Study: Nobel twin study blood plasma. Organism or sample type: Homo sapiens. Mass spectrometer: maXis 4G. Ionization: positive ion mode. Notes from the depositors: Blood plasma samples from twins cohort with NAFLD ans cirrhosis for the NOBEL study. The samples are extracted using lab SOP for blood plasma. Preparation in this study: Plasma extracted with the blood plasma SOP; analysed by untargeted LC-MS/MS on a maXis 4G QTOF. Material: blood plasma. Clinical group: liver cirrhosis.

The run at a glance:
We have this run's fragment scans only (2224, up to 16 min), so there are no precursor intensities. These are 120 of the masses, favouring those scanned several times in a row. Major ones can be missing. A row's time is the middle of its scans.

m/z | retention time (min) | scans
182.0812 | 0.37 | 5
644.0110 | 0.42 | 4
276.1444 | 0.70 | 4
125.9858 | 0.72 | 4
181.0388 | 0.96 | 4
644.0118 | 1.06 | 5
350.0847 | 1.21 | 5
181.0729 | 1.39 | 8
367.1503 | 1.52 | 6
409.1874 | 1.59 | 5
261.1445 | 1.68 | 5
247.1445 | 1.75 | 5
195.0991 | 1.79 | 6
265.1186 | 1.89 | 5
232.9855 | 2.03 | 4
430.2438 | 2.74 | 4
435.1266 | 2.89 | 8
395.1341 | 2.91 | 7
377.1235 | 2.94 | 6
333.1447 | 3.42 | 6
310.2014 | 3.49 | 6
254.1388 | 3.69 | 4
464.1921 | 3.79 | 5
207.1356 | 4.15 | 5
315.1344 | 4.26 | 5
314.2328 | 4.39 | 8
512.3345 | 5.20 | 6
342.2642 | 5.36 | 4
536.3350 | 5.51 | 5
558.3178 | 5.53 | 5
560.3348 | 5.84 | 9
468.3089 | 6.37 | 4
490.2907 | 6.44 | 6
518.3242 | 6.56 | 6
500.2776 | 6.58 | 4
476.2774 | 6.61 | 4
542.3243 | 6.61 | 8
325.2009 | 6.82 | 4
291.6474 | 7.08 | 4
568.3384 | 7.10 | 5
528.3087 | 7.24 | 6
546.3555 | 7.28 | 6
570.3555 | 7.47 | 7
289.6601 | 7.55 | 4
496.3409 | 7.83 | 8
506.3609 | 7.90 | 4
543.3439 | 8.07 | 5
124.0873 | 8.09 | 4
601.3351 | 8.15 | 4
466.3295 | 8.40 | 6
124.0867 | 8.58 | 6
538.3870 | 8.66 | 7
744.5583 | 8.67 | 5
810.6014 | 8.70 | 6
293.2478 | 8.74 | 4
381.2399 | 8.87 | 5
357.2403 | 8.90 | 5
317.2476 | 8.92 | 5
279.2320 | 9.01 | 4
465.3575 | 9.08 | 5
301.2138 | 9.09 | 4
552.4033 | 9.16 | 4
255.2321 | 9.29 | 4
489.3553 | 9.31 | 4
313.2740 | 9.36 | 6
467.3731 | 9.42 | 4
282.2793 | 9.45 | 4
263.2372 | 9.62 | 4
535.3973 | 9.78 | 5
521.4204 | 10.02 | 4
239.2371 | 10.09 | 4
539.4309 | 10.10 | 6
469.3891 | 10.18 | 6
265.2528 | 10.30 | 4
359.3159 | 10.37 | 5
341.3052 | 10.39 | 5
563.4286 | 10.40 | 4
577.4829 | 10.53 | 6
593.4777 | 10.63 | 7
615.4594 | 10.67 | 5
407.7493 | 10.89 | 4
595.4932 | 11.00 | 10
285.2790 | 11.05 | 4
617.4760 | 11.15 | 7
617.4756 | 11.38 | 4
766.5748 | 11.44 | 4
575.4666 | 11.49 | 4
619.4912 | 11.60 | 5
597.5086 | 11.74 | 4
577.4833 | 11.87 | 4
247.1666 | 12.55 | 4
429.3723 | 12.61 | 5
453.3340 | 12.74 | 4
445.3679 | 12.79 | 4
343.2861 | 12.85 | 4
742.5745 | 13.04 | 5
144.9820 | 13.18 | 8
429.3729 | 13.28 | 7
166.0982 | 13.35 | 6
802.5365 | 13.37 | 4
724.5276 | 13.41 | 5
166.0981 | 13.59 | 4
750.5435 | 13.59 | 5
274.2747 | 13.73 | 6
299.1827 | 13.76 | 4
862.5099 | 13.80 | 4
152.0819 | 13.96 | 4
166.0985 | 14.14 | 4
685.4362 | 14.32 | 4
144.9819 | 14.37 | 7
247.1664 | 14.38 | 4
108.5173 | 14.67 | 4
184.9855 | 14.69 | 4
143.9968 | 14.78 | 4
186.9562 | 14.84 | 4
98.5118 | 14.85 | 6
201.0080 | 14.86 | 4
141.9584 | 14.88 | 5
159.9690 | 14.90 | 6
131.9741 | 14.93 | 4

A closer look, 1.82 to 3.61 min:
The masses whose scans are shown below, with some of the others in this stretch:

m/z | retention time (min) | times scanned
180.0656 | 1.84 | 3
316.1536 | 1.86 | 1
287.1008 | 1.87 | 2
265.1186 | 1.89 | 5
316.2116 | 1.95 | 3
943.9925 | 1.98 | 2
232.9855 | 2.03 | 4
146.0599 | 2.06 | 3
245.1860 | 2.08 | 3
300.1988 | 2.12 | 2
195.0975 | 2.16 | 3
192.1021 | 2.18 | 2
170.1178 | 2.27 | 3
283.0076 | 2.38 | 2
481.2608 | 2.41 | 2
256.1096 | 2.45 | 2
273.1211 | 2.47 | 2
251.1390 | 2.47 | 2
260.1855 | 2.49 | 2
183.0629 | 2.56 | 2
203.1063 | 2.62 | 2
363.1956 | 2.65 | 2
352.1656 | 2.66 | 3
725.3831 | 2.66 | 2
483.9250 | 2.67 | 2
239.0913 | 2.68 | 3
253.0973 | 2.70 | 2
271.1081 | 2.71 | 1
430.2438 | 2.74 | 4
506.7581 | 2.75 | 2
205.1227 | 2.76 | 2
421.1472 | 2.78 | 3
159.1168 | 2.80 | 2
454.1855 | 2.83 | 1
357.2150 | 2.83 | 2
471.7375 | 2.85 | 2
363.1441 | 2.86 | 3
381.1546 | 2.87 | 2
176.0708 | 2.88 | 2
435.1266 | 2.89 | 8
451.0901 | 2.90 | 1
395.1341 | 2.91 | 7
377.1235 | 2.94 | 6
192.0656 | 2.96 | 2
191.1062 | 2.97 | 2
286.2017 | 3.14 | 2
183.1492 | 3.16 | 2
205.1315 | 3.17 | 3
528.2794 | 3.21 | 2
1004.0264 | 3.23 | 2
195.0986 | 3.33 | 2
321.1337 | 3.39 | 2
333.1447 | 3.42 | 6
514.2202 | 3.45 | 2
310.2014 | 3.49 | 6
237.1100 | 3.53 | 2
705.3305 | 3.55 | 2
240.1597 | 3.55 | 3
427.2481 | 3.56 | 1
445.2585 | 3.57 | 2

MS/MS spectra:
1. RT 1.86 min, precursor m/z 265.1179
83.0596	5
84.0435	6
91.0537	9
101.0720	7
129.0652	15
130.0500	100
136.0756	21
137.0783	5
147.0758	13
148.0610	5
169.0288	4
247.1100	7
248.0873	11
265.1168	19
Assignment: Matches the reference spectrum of Phenylacetylglutamine. Formula C13H16N2O4, ion [M+H]+, structure c1ccccc1CC(O)=NC(CCC(=N)O)C(=O)O. Regioisomers cannot be ruled out by MS2.
Assigned peaks:
  84.0435 C4H6NO+
  91.0537 C7H7+ benzyl/tropylium
  129.0652 C5H9N2O2+
  130.0500 C5H8NO3+ (*C(CCC(=N)O)C(=O)O)
  136.0756 C8H10NO+ (*N=C(O)Cc1ccccc1)
  147.0758 C5H11N2O3+
  265.1168 precursor

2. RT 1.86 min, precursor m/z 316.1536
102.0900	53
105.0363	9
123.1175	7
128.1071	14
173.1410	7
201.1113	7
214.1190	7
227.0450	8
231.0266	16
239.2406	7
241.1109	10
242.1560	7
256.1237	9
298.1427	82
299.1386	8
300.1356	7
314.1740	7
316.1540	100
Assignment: Losses from the precursor: H2O to 298.1427. Low-mass fragments fit 128.1071 C7H14NO+. No confident formula. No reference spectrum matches.

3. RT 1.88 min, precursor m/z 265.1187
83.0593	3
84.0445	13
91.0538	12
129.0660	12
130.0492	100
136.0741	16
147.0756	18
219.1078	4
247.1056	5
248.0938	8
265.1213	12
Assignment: Putatively Phenylacetylglutamine (C13H16N2O4, [M+H]+): N=C(O)CCC(N=C(O)Cc1ccccc1)C(=O)O. Class: Organic acids and derivatives / Carboxylic acids and derivatives.
Assigned peaks:
  83.0593 C4H7N2+
  84.0445 C4H6NO+
  91.0538 C7H7+ benzyl/tropylium
  129.0660 C5H9N2O2+
  130.0492 C5H8NO3+ (*C(CCC(=N)O)C(=O)O)
  147.0756 C5H11N2O3+

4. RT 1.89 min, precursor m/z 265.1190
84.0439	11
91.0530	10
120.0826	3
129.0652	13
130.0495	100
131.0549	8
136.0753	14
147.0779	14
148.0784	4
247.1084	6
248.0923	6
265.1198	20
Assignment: Level 2: Phenylacetylglutamine | C13H16N2O4 | [M+H]+ | N=C(O)CCC(N=C(O)Cc1ccccc1)C(=O)O. (Organic acids and derivatives > Carboxylic acids and derivatives).
Assigned peaks:
  84.0439 C4H6NO+
  129.0652 C5H9N2O2+
  130.0495 C5H8NO3+ (*C(CCC(=N)O)C(=O)O)
  136.0753 C8H10NO+ (*N=C(O)Cc1ccccc1)
  247.1084 C13H15N2O3+ (loss of H2O)
  248.0923 C13H14NO4+ (loss of NH3)
  265.1198 precursor

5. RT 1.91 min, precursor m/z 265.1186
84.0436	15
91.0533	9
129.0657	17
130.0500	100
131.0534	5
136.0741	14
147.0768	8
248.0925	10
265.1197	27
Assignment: Putatively Phenylacetylglutamine (C13H16N2O4, [M+H]+): OC(Cc1ccccc1)=NC(CCC(=N)O)C(=O)O A positional isomer or stereoisomer could give the same spectrum. Belongs to Organic acids and derivatives / Carboxylic acids and derivatives.
Assigned peaks:
  84.0436 C4H6NO+
  91.0533 C7H7+ benzyl/tropylium
  129.0657 C5H9N2O2+
  130.0500 C5H8NO3+ (*C(CCC(=N)O)C(=O)O)
  147.0768 C5H11N2O3+
  265.1197 precursor

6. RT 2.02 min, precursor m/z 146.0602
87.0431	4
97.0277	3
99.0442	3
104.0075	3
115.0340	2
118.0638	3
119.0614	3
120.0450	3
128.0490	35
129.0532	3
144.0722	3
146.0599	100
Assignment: Ion formula C9H8NO+; adduct and structure open.
Assigned peaks:
  120.0450 C7H6NO+ (loss of C2H2)
  128.0490 C9H6N+ (loss of H2O)
  146.0599 precursor

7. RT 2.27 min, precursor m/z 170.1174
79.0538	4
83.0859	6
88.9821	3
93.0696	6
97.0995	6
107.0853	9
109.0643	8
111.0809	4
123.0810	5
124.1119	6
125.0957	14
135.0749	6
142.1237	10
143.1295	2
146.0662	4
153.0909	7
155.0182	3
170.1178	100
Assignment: Ion formula C9H16NO2+; adduct and structure open.
Assigned peaks:
  79.0538 C6H7+ (loss of C3H9NO2)
  83.0859 C6H11+ (loss of C3H5NO2)
  93.0696 C7H9+ (loss of C2H7NO2)
  107.0853 C8H11+ (loss of CH5NO2)
  109.0643 C7H9O+ (loss of C2H7NO)
  111.0809 C7H11O+ (loss of C2H5NO)
  123.0810 C8H11O+ (loss of CH5NO)
  124.1119 C8H14N+ (loss of CH2O2)
  125.0957 C8H13O+ (loss of CH3NO)
  153.0909 C9H13O2+ (loss of NH3)
  170.1178 precursor

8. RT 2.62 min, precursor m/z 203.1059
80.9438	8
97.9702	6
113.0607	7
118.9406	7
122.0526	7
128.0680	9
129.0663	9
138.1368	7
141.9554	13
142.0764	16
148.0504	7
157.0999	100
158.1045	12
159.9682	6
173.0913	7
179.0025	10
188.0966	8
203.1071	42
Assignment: Losses from the precursor: CH2O2 to 157.0999. No confident formula. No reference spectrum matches.

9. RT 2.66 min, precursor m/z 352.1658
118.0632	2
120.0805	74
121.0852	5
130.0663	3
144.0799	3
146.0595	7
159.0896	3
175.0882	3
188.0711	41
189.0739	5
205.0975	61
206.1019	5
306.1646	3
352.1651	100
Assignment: Level 2: H-phe-trp-oh | C20H21N3O3 | [M+H]+ | C(=O)(NC(Cc1c[nH]c2ccccc12)C(=O)O)C(N)Cc1ccccc1.
Assigned peaks:
  120.0805 C8H10N+ phenylalanine immonium
  146.0595 C9H8NO+
  188.0711 C11H10NO2+ (*C(Cc1c[nH]c2ccccc12)C(=O)O)
  205.0975 C11H13N2O2+ (*NC(Cc1c[nH]c2ccccc12)C(=O)O)
  352.1651 precursor

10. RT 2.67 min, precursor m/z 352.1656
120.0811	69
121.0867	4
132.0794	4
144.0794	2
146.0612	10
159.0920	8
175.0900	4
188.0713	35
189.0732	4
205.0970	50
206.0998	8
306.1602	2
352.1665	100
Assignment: Level 2: H-phe-trp-oh | C20H21N3O3 | [M+H]+ | NC(Cc1ccccc1)C(=O)NC(Cc1c[nH]c2ccccc12)C(=O)O. Belongs to Organic acids and derivatives > Carboxylic acids and derivatives.
Assigned peaks:
  120.0811 C8H10N+ phenylalanine immonium
  159.0920 C10H11N2+ tryptophan immonium
  188.0713 C11H10NO2+ (*C(Cc1c[nH]c2ccccc12)C(=O)O)
  205.0970 C11H13N2O2+ (*NC(Cc1c[nH]c2ccccc12)C(=O)O)
  306.1602 C19H20N3O+ (loss of CH2O2)
  352.1665 precursor

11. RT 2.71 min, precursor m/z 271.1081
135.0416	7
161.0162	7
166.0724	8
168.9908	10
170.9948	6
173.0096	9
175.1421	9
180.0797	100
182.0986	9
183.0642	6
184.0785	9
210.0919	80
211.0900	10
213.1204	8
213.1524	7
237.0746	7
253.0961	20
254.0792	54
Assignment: Ion formula C15H15N2O3+; adduct and structure open. This ion alone may not settle the call.
Assigned peaks:
  180.0797 C13H10N+ (loss of C2H5NO3)
  210.0919 C14H12NO+ (loss of CH3NO2)
  253.0961 C15H13N2O2+ (loss of H2O)

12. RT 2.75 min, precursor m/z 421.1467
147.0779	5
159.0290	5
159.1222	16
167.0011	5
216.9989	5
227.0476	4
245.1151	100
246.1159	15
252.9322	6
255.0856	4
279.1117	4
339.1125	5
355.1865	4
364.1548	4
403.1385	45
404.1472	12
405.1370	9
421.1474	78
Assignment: Ion formula C19H26NaO9+; adduct and structure open.
Assigned peaks:
  147.0779 C8H12NaO+
  159.0290 C6H7O5+
  245.1151 C13H18NaO3+
  255.0856 C12H15O6+
  421.1474 precursor

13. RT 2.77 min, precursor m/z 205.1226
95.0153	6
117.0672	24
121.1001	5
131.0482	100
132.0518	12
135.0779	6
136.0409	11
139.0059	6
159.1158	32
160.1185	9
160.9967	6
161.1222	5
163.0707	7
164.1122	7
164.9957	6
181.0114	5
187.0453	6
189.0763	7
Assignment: Ion C13H17O2+, likely [M+H]+ of C13H16O2; structure open.
Candidates for C13H16O2 [M+H]+, with the chance of each:
  Butyl cinnamate, CCCCOC(=O)C=Cc1ccccc1: 9%
  Isobutyl cinnamate, CC(C)COC(=O)C=Cc1ccccc1: 4%
  methyl (E)-3-(4-propan-2-ylphenyl)prop-2-enoate, COC(=O)C=Cc1ccc(C(C)C)cc1: 3%
  not listed: 84%
Assigned peaks:
  121.1001 C9H13+ (loss of C4H4O2)
  131.0482 C9H7O+ (loss of C4H10O)
  159.1158 C12H15+ (loss of CH2O2)

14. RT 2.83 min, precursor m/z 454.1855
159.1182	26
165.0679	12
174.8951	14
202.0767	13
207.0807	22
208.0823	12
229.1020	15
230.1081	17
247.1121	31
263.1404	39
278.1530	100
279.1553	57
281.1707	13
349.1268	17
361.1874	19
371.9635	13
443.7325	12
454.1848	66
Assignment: Losses from the precursor: C6H8O6 to 278.1530. No confident formula. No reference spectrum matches.

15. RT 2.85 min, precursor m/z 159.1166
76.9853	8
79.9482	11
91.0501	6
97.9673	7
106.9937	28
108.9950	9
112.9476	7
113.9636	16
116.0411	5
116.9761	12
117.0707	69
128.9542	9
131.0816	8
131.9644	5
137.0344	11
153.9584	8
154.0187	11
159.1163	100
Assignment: Tentative composition C12H15+. Possibly formed in the source.

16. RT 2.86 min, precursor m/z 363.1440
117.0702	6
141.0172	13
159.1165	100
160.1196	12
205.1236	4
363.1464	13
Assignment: Tentative composition C19H23O7+. This ion alone may not settle the call.
Assigned peaks:
  117.0702 C9H9+
  141.0172 C6H5O4+
  159.1165 C12H15+
  363.1464 precursor

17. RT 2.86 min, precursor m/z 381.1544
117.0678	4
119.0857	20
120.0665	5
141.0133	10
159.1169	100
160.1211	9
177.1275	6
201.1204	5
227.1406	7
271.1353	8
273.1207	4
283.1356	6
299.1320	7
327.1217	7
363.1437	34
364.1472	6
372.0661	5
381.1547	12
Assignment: Tentative composition C19H25O8+. This scan alone may not settle the call.
Assigned peaks:
  119.0857 C9H11+
  159.1169 C12H15+
  177.1275 C12H17O+
  327.1217 C19H19O5+ (loss of 3 H2O)
  363.1437 C19H23O7+ (loss of H2O)
  381.1547 precursor

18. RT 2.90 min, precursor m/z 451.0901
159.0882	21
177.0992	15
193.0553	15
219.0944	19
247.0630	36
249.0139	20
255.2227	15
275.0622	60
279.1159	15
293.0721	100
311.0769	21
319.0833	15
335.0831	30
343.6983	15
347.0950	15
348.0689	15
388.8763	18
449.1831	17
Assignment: No confident formula. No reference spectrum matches.

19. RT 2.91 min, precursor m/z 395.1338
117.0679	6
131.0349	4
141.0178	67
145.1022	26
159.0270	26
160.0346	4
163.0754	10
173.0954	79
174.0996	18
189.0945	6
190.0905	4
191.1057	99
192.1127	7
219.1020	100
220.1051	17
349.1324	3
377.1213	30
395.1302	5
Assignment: Ion formula C19H23O9+; adduct and structure open.
Assigned peaks:
  141.0178 C6H5O4+
  163.0754 C10H11O2+
  173.0954 C12H13O+
  191.1057 C12H15O2+
  219.1020 C13H15O3+
  395.1302 precursor

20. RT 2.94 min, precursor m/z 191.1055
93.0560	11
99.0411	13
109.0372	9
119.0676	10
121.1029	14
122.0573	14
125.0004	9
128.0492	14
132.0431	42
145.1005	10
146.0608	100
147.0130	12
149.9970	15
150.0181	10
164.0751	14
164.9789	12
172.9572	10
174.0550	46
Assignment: Low-mass fragments fit 145.1005 C11H13+. No confident formula. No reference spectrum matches.

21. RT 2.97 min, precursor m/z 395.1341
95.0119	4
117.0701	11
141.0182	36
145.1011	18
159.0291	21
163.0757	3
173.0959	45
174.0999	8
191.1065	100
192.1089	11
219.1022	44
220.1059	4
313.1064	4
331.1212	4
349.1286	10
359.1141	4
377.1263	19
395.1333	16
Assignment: Ion formula C19H23O9+; adduct and structure open.
Assigned peaks:
  117.0701 C9H9+
  141.0182 C6H5O4+
  145.1011 C11H13+
  159.0291 C6H7O5+
  173.0959 C12H13O+
  191.1065 C12H15O2+
  219.1022 C13H15O3+
  349.1286 C18H21O7+ (loss of CH2O2)
  395.1333 precursor

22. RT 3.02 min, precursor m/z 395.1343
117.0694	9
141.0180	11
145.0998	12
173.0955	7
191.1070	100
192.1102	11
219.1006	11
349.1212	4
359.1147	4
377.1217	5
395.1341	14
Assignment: Ion formula C19H23O9+; adduct and structure open.
Candidates for C19H24O10 [M+H-H2O]+, with the chance of each:
  CC(Cc1ccc(C(C)C(=O)OC2OC(C(=O)O)C(O)C(O)C2O)cc1)C(=O)O: 21%
  not listed: 79%
Assigned peaks:
  117.0694 C9H9+
  141.0180 C6H5O4+
  173.0955 C12H13O+
  191.1070 C12H15O2+
  219.1006 C13H15O3+
  377.1217 C19H21O8+ (loss of H2O)
  395.1341 precursor

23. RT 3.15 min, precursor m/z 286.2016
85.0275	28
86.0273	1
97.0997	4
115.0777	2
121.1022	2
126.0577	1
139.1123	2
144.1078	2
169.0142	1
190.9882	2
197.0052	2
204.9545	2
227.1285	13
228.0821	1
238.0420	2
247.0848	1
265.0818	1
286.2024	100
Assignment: Ion formula C15H28NO4+; adduct and structure open. Class: Fatty Acyls.
Assigned peaks:
  85.0275 C4H5O2+
  139.1123 C9H15O+
  227.1285 C12H19O4+ (loss of C3H9N)
  286.2024 precursor

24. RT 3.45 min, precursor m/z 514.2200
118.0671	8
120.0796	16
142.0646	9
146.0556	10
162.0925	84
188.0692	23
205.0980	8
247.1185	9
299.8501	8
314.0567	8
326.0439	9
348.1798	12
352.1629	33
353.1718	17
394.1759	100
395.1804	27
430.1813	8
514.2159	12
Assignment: Tentative composition C26H32N3O8+. This scan alone may not settle the call.
Assigned peaks:
  142.0646 C10H8N+
  146.0556 C4H8N3O3+
  348.1798 C19H26NO5+
  352.1629 C17H24N2O6+•
  353.1718 C20H23N3O3+•
  394.1759 C22H24N3O4+
  514.2159 precursor

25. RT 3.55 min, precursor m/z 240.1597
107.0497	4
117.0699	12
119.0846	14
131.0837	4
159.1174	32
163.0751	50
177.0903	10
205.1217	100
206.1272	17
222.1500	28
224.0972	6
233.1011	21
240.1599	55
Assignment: Likely 2-Hydroxyibuprofen, CC(C(=O)O)c1ccc(CC(C)(C)O)cc1 or a close isomer (C13H18O3, [M+NH4]+). Class: Phenylpropanoic acids.
Candidates for C13H18O3 [M+NH4]+, with the chance of each:
  2-Hydroxyibuprofen, CC(C(=O)O)c1ccc(CC(C)(C)O)cc1: 40%
  not listed: 60%
Assigned peaks:
  107.0497 C7H7O+
  117.0699 C9H9+
  119.0846 C9H11+
  159.1174 C12H15+
  163.0751 C10H11O2+
  177.0903 C11H13O2+
  205.1217 C13H17O2+ (loss of H2O + NH3)
  240.1599 precursor

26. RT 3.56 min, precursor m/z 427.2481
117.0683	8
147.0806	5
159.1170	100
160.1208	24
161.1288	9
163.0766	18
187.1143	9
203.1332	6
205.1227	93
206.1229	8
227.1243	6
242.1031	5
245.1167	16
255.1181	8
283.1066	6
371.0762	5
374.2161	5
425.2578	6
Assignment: Ion formula C26H35O5+; adduct and structure open.
Assigned peaks:
  147.0806 C10H11O+
  159.1170 C12H15+
  205.1227 C13H17O2+
  245.1167 C15H17O3+

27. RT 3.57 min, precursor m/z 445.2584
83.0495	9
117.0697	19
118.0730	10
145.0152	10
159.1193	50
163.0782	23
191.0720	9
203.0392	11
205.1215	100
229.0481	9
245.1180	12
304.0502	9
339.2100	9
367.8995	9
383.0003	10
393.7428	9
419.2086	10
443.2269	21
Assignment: Elutes with scan 25, and the two masses fit one molecule, C13H18O3, as [M+NH4]+ there and [2M+H]+ here. The ion is then C26H37O6+.

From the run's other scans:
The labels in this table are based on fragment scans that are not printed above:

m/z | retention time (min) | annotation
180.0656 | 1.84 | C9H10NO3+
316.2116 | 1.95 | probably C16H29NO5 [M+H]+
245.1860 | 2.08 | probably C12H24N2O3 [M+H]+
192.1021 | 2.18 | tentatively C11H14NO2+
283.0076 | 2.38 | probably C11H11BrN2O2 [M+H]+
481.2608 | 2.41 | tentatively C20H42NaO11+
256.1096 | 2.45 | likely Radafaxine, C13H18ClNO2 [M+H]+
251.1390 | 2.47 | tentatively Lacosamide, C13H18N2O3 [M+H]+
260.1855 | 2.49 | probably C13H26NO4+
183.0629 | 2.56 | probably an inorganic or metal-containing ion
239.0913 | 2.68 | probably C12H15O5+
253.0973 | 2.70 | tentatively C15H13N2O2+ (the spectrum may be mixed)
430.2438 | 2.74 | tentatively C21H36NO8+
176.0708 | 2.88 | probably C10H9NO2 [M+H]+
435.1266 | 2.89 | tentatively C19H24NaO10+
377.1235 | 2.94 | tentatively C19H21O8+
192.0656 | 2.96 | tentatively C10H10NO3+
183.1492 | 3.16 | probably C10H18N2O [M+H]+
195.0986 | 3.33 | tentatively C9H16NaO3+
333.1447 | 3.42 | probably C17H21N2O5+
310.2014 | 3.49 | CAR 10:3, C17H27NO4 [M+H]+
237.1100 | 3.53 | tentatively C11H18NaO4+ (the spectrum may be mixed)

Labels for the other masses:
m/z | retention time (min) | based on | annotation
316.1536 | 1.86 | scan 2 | unlabelled
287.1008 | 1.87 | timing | probably [M+Na]+ of the molecule that gives 265.1186 (putatively Phenylacetylglutamine)
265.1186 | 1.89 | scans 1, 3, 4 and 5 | putatively Phenylacetylglutamine, C13H16N2O4 [M+H]+
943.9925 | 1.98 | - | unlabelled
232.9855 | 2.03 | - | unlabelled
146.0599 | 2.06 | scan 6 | C9H8NO+
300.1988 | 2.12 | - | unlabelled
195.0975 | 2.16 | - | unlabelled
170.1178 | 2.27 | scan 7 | C9H16NO2+
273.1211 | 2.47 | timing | probably [M+Na]+ of the molecule that gives 251.1390 (tentatively Lacosamide)
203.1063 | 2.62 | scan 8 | unlabelled
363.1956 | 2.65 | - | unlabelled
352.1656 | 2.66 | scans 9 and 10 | putatively H-phe-trp-oh, C20H21N3O3 [M+H]+
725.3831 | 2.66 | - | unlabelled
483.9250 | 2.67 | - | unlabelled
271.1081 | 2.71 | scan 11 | probably C15H15N2O3+
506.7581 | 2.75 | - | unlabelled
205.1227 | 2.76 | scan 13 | probably C13H16O2 [M+H]+
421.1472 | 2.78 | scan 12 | C19H26NaO9+
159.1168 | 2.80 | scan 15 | tentatively C12H15+
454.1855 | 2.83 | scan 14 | unlabelled
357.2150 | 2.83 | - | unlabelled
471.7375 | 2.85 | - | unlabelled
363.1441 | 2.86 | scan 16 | tentatively C19H23O7+
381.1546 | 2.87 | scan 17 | tentatively C19H25O8+
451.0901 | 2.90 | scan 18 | unlabelled
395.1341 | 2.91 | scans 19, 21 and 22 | C19H23O9+
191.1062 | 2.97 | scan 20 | unlabelled
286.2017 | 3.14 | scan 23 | C15H28NO4+
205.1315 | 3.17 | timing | probably [M+Na]+ of the molecule that gives 183.1492 (C10H18N2O)
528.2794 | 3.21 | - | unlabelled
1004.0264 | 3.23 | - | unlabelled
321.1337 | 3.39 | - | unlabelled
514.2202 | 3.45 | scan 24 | tentatively C26H32N3O8+
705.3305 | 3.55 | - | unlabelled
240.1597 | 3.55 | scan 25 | likely 2-Hydroxyibuprofen or an isomer, C13H18O3 [M+NH4]+
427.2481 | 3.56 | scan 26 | C26H35O5+
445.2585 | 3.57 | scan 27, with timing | probably [2M+H]+ of the molecule that gives 240.1597 (likely 2-Hydroxyibuprofen or an isomer)

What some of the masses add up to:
- At 1.89 min, 2 masses probably come from one molecule, putatively Phenylacetylglutamine (C13H16N2O4): 265.1186 [M+H]+ and 287.1008 [M+Na]+.
- At 2.47 min, 2 masses probably come from one molecule, tentatively Lacosamide (C13H18N2O3): 251.1390 [M+H]+ and 273.1211 [M+Na]+.
- At 3.16 min, 2 masses probably come from one molecule, C10H18N2O: 183.1492 [M+H]+ and 205.1315 [M+Na]+.
- At 3.55 min, 2 masses probably come from one molecule, likely 2-Hydroxyibuprofen or an isomer (C13H18O3): 240.1597 [M+NH4]+ and 445.2585 [2M+H]+.